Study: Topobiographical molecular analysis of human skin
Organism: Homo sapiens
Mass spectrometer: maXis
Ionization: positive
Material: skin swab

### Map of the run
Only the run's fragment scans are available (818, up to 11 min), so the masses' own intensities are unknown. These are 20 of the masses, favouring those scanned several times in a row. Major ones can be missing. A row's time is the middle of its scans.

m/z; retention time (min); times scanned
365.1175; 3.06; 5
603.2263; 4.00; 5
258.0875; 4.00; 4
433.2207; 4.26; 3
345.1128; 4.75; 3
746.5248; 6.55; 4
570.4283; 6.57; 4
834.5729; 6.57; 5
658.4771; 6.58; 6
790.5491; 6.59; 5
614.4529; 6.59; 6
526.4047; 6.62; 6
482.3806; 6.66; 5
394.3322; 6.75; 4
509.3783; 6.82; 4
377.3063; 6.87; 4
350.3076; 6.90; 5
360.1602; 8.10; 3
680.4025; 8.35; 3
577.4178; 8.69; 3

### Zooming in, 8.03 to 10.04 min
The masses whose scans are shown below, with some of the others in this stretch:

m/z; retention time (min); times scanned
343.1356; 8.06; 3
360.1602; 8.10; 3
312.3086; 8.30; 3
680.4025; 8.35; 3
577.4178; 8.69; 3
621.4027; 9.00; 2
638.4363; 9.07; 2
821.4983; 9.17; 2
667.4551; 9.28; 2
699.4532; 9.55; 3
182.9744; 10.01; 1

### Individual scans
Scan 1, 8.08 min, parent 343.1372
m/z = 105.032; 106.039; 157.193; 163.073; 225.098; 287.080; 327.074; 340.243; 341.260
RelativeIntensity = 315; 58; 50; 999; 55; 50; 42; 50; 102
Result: Tentative composition C16H23O8+.
Peak assignments: 105.032 C7H5O+; 163.073 C10H11O2+
Structure candidates for C16H22O8 [M+H]+, most likely first: O=C(OCCCOC1OC(CO)C(O)C(O)C1O)c1ccccc1 (in silico) 0.10; something else 0.90

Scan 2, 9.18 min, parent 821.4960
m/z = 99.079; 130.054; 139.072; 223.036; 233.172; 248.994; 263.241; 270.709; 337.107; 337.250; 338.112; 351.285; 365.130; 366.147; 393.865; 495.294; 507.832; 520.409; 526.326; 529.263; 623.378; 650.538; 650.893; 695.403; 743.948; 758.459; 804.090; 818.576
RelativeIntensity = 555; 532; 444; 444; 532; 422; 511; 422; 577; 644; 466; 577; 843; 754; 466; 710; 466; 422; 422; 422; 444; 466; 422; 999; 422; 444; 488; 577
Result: Tentative composition C43H74NaO13+. This ion alone may not settle the call.
Peak assignments: 99.079 C6H11O+; 139.072 C6H12NaO2+; 233.172 C12H25O4+; 695.403 C37H59O12+

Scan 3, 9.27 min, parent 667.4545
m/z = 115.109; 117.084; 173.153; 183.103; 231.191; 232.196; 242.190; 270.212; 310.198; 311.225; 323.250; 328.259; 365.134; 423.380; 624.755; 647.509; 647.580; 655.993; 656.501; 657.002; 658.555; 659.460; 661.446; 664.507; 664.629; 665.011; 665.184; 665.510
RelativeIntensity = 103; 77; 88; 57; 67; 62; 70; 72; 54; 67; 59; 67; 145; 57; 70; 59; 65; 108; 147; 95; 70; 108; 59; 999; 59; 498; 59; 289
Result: Tentative composition C39H64NaO7+. This ion alone may not settle the call. Some main peaks are unassigned, so the spectrum may be mixed.

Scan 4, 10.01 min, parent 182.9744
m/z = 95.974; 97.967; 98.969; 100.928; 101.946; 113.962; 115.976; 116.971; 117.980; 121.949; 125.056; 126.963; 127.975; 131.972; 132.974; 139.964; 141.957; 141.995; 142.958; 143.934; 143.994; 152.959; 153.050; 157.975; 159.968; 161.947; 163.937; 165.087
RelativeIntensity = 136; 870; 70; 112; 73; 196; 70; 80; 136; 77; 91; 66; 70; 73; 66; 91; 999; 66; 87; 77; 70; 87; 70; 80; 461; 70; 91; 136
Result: Reads as inorganic or metal-containing ion.

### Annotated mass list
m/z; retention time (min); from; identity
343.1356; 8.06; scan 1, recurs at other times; tentatively C16H23O8+ (perhaps background, or a peak's tail)
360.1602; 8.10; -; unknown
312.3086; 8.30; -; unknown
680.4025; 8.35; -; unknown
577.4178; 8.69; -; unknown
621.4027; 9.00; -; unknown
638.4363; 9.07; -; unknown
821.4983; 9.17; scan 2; tentatively C43H74NaO13+
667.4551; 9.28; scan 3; tentatively C39H64NaO7+ (the spectrum may be mixed)
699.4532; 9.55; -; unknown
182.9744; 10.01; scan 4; probably an inorganic or metal-containing ion